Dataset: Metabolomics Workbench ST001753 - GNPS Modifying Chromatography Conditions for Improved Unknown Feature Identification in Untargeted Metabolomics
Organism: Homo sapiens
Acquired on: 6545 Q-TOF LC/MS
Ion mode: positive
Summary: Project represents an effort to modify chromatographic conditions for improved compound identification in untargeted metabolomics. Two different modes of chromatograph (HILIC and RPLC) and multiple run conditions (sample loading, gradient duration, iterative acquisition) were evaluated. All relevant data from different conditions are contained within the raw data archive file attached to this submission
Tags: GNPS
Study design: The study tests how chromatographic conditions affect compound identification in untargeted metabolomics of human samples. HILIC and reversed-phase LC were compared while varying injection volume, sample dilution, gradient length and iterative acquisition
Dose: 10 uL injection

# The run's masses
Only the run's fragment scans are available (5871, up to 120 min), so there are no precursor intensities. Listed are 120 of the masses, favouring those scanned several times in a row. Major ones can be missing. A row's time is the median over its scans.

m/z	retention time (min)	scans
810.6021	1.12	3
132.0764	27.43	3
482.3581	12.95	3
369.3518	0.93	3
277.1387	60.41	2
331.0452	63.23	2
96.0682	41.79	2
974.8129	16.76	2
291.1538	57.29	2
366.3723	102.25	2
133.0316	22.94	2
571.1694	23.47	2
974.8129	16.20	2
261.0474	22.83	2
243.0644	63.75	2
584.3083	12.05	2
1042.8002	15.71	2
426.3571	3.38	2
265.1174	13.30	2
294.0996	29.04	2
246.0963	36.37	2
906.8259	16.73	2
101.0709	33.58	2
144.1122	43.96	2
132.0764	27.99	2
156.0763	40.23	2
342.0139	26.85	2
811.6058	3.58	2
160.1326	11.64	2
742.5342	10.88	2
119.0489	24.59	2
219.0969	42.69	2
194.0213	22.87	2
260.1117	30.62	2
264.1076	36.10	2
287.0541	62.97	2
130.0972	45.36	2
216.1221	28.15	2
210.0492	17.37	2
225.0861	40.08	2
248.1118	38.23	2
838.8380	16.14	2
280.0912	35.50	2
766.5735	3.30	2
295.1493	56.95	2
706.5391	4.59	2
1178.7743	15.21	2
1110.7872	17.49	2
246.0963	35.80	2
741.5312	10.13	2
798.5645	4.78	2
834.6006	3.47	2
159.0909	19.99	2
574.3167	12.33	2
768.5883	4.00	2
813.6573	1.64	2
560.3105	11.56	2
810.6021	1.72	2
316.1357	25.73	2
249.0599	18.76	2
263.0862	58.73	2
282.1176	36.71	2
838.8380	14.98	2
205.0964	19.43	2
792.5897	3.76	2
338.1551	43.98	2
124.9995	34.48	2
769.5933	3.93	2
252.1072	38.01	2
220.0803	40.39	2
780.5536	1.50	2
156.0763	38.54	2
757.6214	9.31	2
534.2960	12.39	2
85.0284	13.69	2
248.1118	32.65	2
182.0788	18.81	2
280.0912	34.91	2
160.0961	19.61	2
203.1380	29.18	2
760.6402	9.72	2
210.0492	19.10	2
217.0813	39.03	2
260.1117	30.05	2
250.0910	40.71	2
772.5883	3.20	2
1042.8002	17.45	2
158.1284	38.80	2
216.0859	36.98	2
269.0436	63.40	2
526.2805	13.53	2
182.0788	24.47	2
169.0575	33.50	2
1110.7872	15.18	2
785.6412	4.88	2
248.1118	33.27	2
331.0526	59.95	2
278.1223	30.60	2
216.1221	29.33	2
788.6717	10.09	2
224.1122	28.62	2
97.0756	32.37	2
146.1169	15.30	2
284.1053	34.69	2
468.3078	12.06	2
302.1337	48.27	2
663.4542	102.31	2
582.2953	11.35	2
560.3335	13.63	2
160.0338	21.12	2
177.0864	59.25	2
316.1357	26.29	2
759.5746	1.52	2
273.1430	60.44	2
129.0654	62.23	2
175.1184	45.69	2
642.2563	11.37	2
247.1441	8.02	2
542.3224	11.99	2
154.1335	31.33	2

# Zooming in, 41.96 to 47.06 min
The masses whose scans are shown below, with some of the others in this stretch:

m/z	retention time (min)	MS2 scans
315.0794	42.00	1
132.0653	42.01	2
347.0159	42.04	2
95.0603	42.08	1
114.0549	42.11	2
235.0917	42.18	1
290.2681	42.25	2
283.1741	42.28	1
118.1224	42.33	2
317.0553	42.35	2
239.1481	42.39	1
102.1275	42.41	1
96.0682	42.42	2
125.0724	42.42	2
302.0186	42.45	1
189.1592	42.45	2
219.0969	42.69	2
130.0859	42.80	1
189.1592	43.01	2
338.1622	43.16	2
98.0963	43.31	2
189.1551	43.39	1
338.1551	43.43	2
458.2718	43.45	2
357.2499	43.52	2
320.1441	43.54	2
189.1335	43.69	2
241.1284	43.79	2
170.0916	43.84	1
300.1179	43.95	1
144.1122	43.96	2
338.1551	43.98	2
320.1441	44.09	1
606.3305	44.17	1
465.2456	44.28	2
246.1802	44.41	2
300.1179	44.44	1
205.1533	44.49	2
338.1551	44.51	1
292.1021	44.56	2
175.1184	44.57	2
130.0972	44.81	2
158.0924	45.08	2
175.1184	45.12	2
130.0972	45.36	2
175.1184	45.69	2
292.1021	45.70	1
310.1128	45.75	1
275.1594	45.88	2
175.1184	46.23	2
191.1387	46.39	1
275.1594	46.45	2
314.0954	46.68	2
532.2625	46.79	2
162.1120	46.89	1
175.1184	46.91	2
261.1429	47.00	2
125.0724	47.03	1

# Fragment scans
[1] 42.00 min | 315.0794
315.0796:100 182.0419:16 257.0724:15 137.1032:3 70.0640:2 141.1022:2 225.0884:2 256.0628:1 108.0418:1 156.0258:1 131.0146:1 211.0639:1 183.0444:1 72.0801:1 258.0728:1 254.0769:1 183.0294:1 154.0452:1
Tentatively EDTA, O=C(O)CN(CCN(CC(=O)O)CC(=O)O)CC(=O)O (C10H16N2O8, [M+Na]+). Class: Carboxylic acids and derivatives.
Structure candidates for C10H16N2O8 [M+Na]+, most likely first: EDTA, O=C(O)CN(CCN(CC(=O)O)CC(=O)O)CC(=O)O, p=59%; CC(=O)ON(CCN(CC(=O)O)CC(=O)O)CC(=O)O, p=3%; not listed, p=38%
Annotated peaks: 70.0640 = C4H8N+; 72.0801 = C4H10N+; 108.0418 = C4H7NNaO+; 141.1022 = C7H13N2O+; 156.0258 = C4H7NNaO4+; 182.0419 = C6H9NNaO4+; 183.0294 = C8H7O5+; 257.0724 = C8H14N2NaO6+ loss of C2H2O2; 315.0796 = C10H16N2NaO8+ precursor

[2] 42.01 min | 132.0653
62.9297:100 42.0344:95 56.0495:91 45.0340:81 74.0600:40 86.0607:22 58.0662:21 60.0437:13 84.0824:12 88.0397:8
C5H10NO3+; most likely C5H9NO3 as [M+H]+. No structure assigned.
Annotated peaks: 42.0344 = C2H4N+ loss of C3H6O3; 45.0340 = C2H5O+ loss of C3H5NO2; 56.0495 = C3H6N+ loss of C2H4O3; 58.0662 = C3H8N+ loss of C2H2O3; 60.0437 = C2H6NO+ loss of C3H4O2; 74.0600 = C3H8NO+ loss of C2H2O2; 86.0607 = C4H8NO+ loss of CH2O2; 88.0397 = C3H6NO2+ loss of C2H4O

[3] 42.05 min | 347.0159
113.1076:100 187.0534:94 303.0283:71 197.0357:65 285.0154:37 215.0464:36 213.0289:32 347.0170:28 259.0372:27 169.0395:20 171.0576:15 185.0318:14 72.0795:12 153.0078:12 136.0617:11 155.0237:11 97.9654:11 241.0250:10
Precursor loses CO2 to 303.0283. By mass alone: 113.1076 C6H13N2+. Formula: undetermined. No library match.

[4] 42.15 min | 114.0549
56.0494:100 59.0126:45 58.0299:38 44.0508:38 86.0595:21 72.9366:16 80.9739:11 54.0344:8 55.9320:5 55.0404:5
Ion formula C5H8NO2+; adduct and structure open. A better scan would help confirm this.
Structure candidates for C5H7NO2 [M+H]+, most likely first: Acetic acid, 2-(prop-2-ynylamino)-, C#CCNCC(=O)O, p=22%; 2,5-Dihydro-1H-pyrrole-2-carboxylic acid, O=C(O)C1C=CCN1, p=5%; N-Methylsuccinimide, CN1C(=O)CCC1=O, p=3%; not listed, p=70%
Annotated peaks: 54.0344 = C3H4N+ loss of C2H4O2; 56.0494 = C3H6N+ loss of C2H2O2; 59.0126 = C2H3O2+ loss of C3H5N; 86.0595 = C4H8NO+ loss of CO

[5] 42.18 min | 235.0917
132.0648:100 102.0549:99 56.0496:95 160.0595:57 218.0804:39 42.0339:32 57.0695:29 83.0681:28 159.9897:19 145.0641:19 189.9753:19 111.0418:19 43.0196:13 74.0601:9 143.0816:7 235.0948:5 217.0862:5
Tentatively Ethylenediaminetriacetic acid, O=C(O)CNCCN(CC(=O)O)CC(=O)O (C8H14N2O6, [M+H]+). Class: Carboxylic acids and derivatives.
Structure candidates for C8H14N2O6 [M+H]+, most likely first: Ethylenediaminetriacetic acid, O=C(O)CNCCN(CC(=O)O)CC(=O)O, p=66%; NCC(=O)OCCN(CC(=O)O)CC(=O)O, p=3%; not listed, p=31%
Annotated peaks: 42.0339 = C2H4N+; 56.0496 = C3H6N+; 57.0695 = C4H9+; 74.0601 = C3H8NO+; 102.0549 = C4H8NO2+; 132.0648 = C5H10NO3+; 143.0816 = C6H11N2O2+ loss of C2H4O4; 160.0595 = C6H10NO4+ loss of C2H5NO2; 235.0948 = C8H15N2O6+ precursor

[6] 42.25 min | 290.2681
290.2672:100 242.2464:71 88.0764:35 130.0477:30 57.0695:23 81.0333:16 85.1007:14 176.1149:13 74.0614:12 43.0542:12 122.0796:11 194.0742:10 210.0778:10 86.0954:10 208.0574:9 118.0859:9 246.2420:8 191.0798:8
Ion formula probably C16H36NO3+.
Structure candidates, most likely first: 16-hydroxypalmitic acid, O=C(O)CCCCCCCCCCCCCCCO as [M+NH4]+, p=26%; hydroxyhexadecanoate, CCCCCCCCCCCCCCC(O)C(=O)O as [M+NH4]+, p=6%; N,N-bis(2-hydroxyethyl)dodecan-1-amine oxide, CCCCCCCCCCCC[N+]([O-])(CCO)CCO as [M+H]+, p=3%; not listed, p=65%
Annotated peaks: 43.0542 = C3H7+; 57.0695 = C4H9+; 81.0333 = C5H5O+; 85.1007 = C6H13+; 86.0954 = C5H12N+; 88.0764 = C4H10NO+; 118.0859 = C5H12NO2+; 242.2464 = C15H32NO+ loss of CH4O2; 246.2420 = C14H32NO2+ loss of C2H4O; 290.2672 = C16H36NO3+ precursor

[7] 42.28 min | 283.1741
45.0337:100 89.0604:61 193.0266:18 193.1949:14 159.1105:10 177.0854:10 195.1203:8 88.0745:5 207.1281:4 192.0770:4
Tentatively Hexaethylene glycol, OCCOCCOCCOCCOCCOCCO (C12H26O7, [M+H]+). The call may need more than this one scan.
Structure candidates for C12H26O7 [M+H]+, most likely first: Hexaethylene glycol, OCCOCCOCCOCCOCCOCCO, p=62%; not listed, p=38%
Annotated peaks: 45.0337 = C2H5O+; 89.0604 = C4H9O2+

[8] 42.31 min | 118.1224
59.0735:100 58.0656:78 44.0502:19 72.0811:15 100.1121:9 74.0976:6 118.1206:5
[M+H]+ of C6H15NO, probably N,N-Diethylethanolamine, CCN(CC)CCO. Class: Organonitrogen compounds.
Structure candidates for C6H15NO [M+H]+, most likely first: N,N-Diethylethanolamine, CCN(CC)CCO, p=80%; not listed, p=20%
Annotated peaks: 44.0502 = C2H6N+ loss of C4H10O; 58.0656 = C3H8N+ loss of C3H8O; 72.0811 = C4H10N+ loss of C2H6O; 100.1121 = C6H14N+ loss of H2O

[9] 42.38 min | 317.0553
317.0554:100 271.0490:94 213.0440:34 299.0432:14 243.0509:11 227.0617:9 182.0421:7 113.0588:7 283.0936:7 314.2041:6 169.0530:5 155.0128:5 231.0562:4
Precursor loses CH2O2 to 271.0490. Tentative formulas, best first: C10H13N4O6S+ 0.15. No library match.

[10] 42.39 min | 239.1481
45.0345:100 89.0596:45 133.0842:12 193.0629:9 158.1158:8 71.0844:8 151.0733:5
Likely pentaethylene glycol, OCCOCCOCCOCCOCCO or a close isomer (C10H22O6, [M+H]+). Class: Organooxygen compounds.
Structure candidates for C10H22O6 [M+H]+, most likely first: pentaethylene glycol, OCCOCCOCCOCCOCCO, p=37%; not listed, p=63%
Annotated peaks: 45.0345 = C2H5O+; 71.0844 = C5H11+; 89.0596 = C4H9O2+

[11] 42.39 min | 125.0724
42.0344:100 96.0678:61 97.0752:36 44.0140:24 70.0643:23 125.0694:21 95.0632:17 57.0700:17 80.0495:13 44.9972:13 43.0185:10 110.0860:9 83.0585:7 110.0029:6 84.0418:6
C6H9N2O+; most likely C6H8N2O as [M+H]+. No structure assigned.
Structure candidates for C6H8N2O [M+H]+, most likely first: 2-(3-methylimidazol-4-yl)acetaldehyde, Cn1cncc1CC=O, p=13%; Cn1cnc(CC=O)c1, p=9%; not listed, p=78%
Annotated peaks: 42.0344 = C2H4N+ loss of C4H5NO; 43.0185 = C2H3O+ loss of C4H6N2; 44.0140 = CH2NO+ loss of C5H7N; 57.0700 = C4H9+ loss of C2N2O; 70.0643 = C4H8N+ loss of C2HNO; 80.0495 = C5H6N+ loss of CH3NO; 97.0752 = C5H9N2+ loss of CO; 125.0694 = C6H9N2O+ precursor

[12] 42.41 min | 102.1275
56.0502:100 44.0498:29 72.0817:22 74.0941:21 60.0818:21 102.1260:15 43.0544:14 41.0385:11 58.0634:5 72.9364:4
C6H16N+; most likely C6H15N as [M+H]+. No structure assigned.

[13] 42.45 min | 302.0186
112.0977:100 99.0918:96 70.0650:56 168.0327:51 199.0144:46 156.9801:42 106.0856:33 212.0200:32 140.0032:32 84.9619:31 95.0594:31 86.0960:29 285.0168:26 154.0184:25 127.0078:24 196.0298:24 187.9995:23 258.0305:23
Precursor loses CO2 to 258.0305. By mass alone: 99.0918 C5H11N2+, 86.0960 C5H12N+, 70.0650 C4H8N+. Often a marker: 86.0960 (leucine or isoleucine immonium), 70.0650 (proline immonium); isomers are possible. Formula: undetermined. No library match.

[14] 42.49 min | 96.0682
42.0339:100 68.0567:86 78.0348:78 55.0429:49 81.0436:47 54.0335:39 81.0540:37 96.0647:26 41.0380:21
By mass alone: 54.0335 C3H4N+, 42.0339 C2H4N+, 41.0380 C3H5+. Formula: undetermined. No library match.

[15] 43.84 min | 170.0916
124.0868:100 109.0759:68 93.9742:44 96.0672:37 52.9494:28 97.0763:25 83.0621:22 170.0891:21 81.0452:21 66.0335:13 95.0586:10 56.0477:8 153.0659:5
Ion formula C7H12N3O2+; adduct and structure open. Class: Carboxylic acids and derivatives.
Annotated peaks: 66.0335 = C4H4N+; 81.0452 = C4H5N2+ loss of C3H7NO2; 97.0763 = C5H9N2+ loss of C2H3NO2; 109.0759 = C6H9N2+ loss of CH3NO2; 124.0868 = C6H10N3+ loss of CH2O2; 153.0659 = C7H9N2O2+ loss of NH3

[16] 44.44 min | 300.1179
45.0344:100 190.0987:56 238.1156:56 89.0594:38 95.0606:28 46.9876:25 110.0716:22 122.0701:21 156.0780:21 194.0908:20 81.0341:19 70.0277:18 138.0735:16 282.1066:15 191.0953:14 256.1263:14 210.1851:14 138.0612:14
Precursor loses H2O to 282.1066. Tentative formulas, best first: C12H18N3O6+ 0.75. If right, neutral C12H17N3O6, [M+H]+. Under C12H18N3O6+: assigned product ions: 282.1066 C12H16N3O5+, 122.0701 C6H8N3+, 110.0716 C5H8N3+, 95.0606 C5H7N2+, 89.0594 C4H9O2+, 81.0341 C5H5O+, 70.0277 C3H4NO+, 45.0344 C2H5O+. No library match.

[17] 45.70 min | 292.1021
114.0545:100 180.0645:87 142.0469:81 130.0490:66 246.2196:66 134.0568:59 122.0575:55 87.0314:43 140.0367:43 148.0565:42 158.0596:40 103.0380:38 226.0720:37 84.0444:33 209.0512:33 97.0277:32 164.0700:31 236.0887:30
Ion formula probably C11H18NO8+.
Annotated peaks: 84.0444 = C4H6NO+; 97.0277 = C5H5O2+; 103.0380 = C4H7O3+; 114.0545 = C5H8NO2+; 130.0490 = C5H8NO3+; 158.0596 = C10H8NO+; 164.0700 = C9H10NO2+; 180.0645 = C9H10NO3+; 226.0720 = C10H12NO5+

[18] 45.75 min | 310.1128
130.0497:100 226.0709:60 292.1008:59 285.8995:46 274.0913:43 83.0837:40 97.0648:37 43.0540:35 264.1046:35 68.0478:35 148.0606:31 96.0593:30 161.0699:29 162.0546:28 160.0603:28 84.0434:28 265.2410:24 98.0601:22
Ion formula C11H20NO9+; adduct and structure open.
Annotated peaks: 43.0540 = C3H7+; 84.0434 = C4H6NO+; 97.0648 = C6H9O+; 98.0601 = C5H8NO+; 130.0497 = C5H8NO3+; 148.0606 = C5H10NO4+; 160.0603 = C6H10NO4+; 162.0546 = C9H8NO2+; 226.0709 = C10H12NO5+; 274.0913 = C11H16NO7+ loss of 2 H2O; 292.1008 = C11H18NO8+ loss of H2O

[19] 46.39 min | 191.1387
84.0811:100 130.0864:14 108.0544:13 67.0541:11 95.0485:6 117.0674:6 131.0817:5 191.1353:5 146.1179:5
C8H19N2O3+; most likely C8H18N2O3 as [M+H]+. No structure assigned. Class: Carboxylic acids and derivatives.
Structure candidates for C8H18N2O3 [M+H]+, most likely first: 2-amino-6-(2-hydroxyethylamino)hexanoic acid, NC(CCCCNCCO)C(=O)O, p=22%; C[N+](C)([O-])CCCCC(N)C(=O)O (in silico), p=3%; not listed, p=75%
Annotated peaks: 67.0541 = C5H7+; 84.0811 = C5H10N+; 95.0485 = C6H7O+; 130.0864 = C6H12NO2+ loss of C2H7NO; 131.0817 = C5H11N2O2+ loss of C3H8O; 146.1179 = C7H16NO2+ loss of CH3NO

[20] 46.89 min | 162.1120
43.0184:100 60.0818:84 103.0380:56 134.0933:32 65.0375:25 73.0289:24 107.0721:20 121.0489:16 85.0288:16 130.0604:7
Ion formula C7H16NO3+; adduct and structure open. Class: Organonitrogen compounds.
Annotated peaks: 43.0184 = C2H3O+; 60.0818 = C3H10N+; 65.0375 = C5H5+; 73.0289 = C3H5O2+ loss of C4H11NO; 85.0288 = C4H5O2+; 103.0380 = C4H7O3+ loss of C3H9N; 107.0721 = C7H9N+•

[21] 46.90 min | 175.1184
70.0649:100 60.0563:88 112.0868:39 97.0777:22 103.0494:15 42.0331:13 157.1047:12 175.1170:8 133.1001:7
Arginine, NC(N)=NCCCC(N)C(=O)O; C6H14N4O2, [M+H]+. No standard was run. Class: Carboxylic acids and derivatives.
Structure candidates for C6H14N4O2 [M+H]+, most likely first: Arginine, NC(N)=NCCCC(N)C(=O)O, p=97%; not listed, p=3%
Annotated peaks: 42.0331 = C2H4N+; 70.0649 = C4H8N+; 103.0494 = C3H7N2O2+ loss of C3H8N2; 112.0868 = C5H10N3+ loss of CH5NO2; 175.1170 = C6H15N4O2+ precursor

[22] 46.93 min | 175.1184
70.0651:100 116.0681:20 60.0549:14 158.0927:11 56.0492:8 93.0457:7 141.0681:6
C6H14N4O2, seen as [M+H]+. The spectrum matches Arginine, N=C(N)NCCCC(N)C(=O)O (MSI level 2). Class: Carboxylic acids and derivatives.
Annotated peaks: 70.0651 = C4H8N+; 158.0927 = C6H12N3O2+ loss of NH3

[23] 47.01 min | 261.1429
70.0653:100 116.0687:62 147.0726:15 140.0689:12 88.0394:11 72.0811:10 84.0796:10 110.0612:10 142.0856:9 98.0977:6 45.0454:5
Ion formula probably C11H21N2O5+. Class: Carboxylic acids and derivatives. A better scan would help confirm this.
Annotated peaks: 70.0653 = C4H8N+; 72.0811 = C4H10N+; 84.0796 = C5H10N+; 88.0394 = C3H6NO2+; 142.0856 = C7H12NO2+

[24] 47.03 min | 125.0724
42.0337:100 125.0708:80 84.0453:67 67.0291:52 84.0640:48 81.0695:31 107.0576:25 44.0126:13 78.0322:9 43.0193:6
Ion formula C6H9N2O+; adduct and structure open.
Annotated peaks: 42.0337 = C2H4N+ loss of C4H5NO; 44.0126 = CH2NO+ loss of C5H7N; 67.0291 = C3H3N2+ loss of C3H6O; 84.0453 = C4H6NO+ loss of C2H3N; 125.0708 = C6H9N2O+ precursor

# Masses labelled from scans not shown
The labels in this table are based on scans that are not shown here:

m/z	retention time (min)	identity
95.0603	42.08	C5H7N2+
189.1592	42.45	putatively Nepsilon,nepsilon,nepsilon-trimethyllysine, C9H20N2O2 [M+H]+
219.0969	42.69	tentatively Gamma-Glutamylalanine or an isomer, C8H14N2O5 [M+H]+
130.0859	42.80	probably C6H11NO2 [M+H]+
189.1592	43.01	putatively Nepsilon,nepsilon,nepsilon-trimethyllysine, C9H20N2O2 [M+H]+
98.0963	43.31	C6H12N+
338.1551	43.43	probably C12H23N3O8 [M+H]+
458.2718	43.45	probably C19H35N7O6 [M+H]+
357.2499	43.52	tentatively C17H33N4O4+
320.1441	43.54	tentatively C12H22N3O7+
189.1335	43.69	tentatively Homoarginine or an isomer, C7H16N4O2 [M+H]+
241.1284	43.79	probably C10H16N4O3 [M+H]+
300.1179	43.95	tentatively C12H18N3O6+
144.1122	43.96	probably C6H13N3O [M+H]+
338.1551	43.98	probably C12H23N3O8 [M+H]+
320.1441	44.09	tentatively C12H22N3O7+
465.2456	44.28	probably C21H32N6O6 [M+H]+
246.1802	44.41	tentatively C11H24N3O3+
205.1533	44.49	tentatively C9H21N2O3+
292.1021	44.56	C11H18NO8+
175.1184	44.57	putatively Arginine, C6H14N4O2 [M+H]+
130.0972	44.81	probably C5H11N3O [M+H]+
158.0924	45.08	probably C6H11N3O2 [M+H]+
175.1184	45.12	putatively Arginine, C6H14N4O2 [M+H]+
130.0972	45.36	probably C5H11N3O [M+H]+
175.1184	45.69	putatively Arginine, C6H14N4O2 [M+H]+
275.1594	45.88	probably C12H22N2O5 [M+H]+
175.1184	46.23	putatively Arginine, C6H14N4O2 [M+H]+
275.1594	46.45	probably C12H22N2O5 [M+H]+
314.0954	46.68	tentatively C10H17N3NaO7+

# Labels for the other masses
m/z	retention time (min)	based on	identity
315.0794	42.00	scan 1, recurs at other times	tentatively EDTA, C10H16N2O8 [M+Na]+, usually a lab contaminant (perhaps background, or a peak's tail)
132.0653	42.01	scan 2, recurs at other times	probably C5H9NO3 [M+H]+ (perhaps background, or a peak's tail)
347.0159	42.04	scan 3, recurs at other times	unlabelled (perhaps background, or a peak's tail)
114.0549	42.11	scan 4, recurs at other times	probably C5H8NO2+ (perhaps background, or a peak's tail)
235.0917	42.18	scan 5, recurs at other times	tentatively Ethylenediaminetriacetic acid, C8H14N2O6 [M+H]+ (perhaps background, or a peak's tail)
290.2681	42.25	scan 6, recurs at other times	tentatively C16H36NO3+ (perhaps background, or a peak's tail)
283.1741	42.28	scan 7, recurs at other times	tentatively Hexaethylene glycol, C12H26O7 [M+H]+, usually a lab contaminant (perhaps background, or a peak's tail)
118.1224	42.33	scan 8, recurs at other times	likely N,N-Diethylethanolamine, C6H15NO [M+H]+, usually a lab contaminant (perhaps background, or a peak's tail)
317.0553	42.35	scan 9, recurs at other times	unlabelled (perhaps background, or a peak's tail)
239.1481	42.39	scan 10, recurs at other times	likely pentaethylene glycol or an isomer, C10H22O6 [M+H]+, usually a lab contaminant (perhaps background, or a peak's tail)
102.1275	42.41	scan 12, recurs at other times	probably C6H15N [M+H]+ (perhaps background, or a peak's tail)
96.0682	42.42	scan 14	unlabelled
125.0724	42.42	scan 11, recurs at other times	probably C6H8N2O [M+H]+ (perhaps background, or a peak's tail)
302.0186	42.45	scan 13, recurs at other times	unlabelled (perhaps background, or a peak's tail)
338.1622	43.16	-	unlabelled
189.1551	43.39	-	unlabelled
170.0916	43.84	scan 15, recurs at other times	C7H12N3O2+ (perhaps background, or a peak's tail)
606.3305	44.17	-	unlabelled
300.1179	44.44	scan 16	unlabelled
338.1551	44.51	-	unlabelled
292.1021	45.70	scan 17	tentatively C11H18NO8+
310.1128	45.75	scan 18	C11H20NO9+
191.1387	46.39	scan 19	probably C8H18N2O3 [M+H]+
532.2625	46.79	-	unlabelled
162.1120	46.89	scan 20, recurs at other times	C7H16NO3+ (perhaps background, or a peak's tail)
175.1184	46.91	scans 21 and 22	Arginine, C6H14N4O2 [M+H]+
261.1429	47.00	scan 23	tentatively C11H21N2O5+
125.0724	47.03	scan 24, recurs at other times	C6H9N2O+ (perhaps background, or a peak's tail)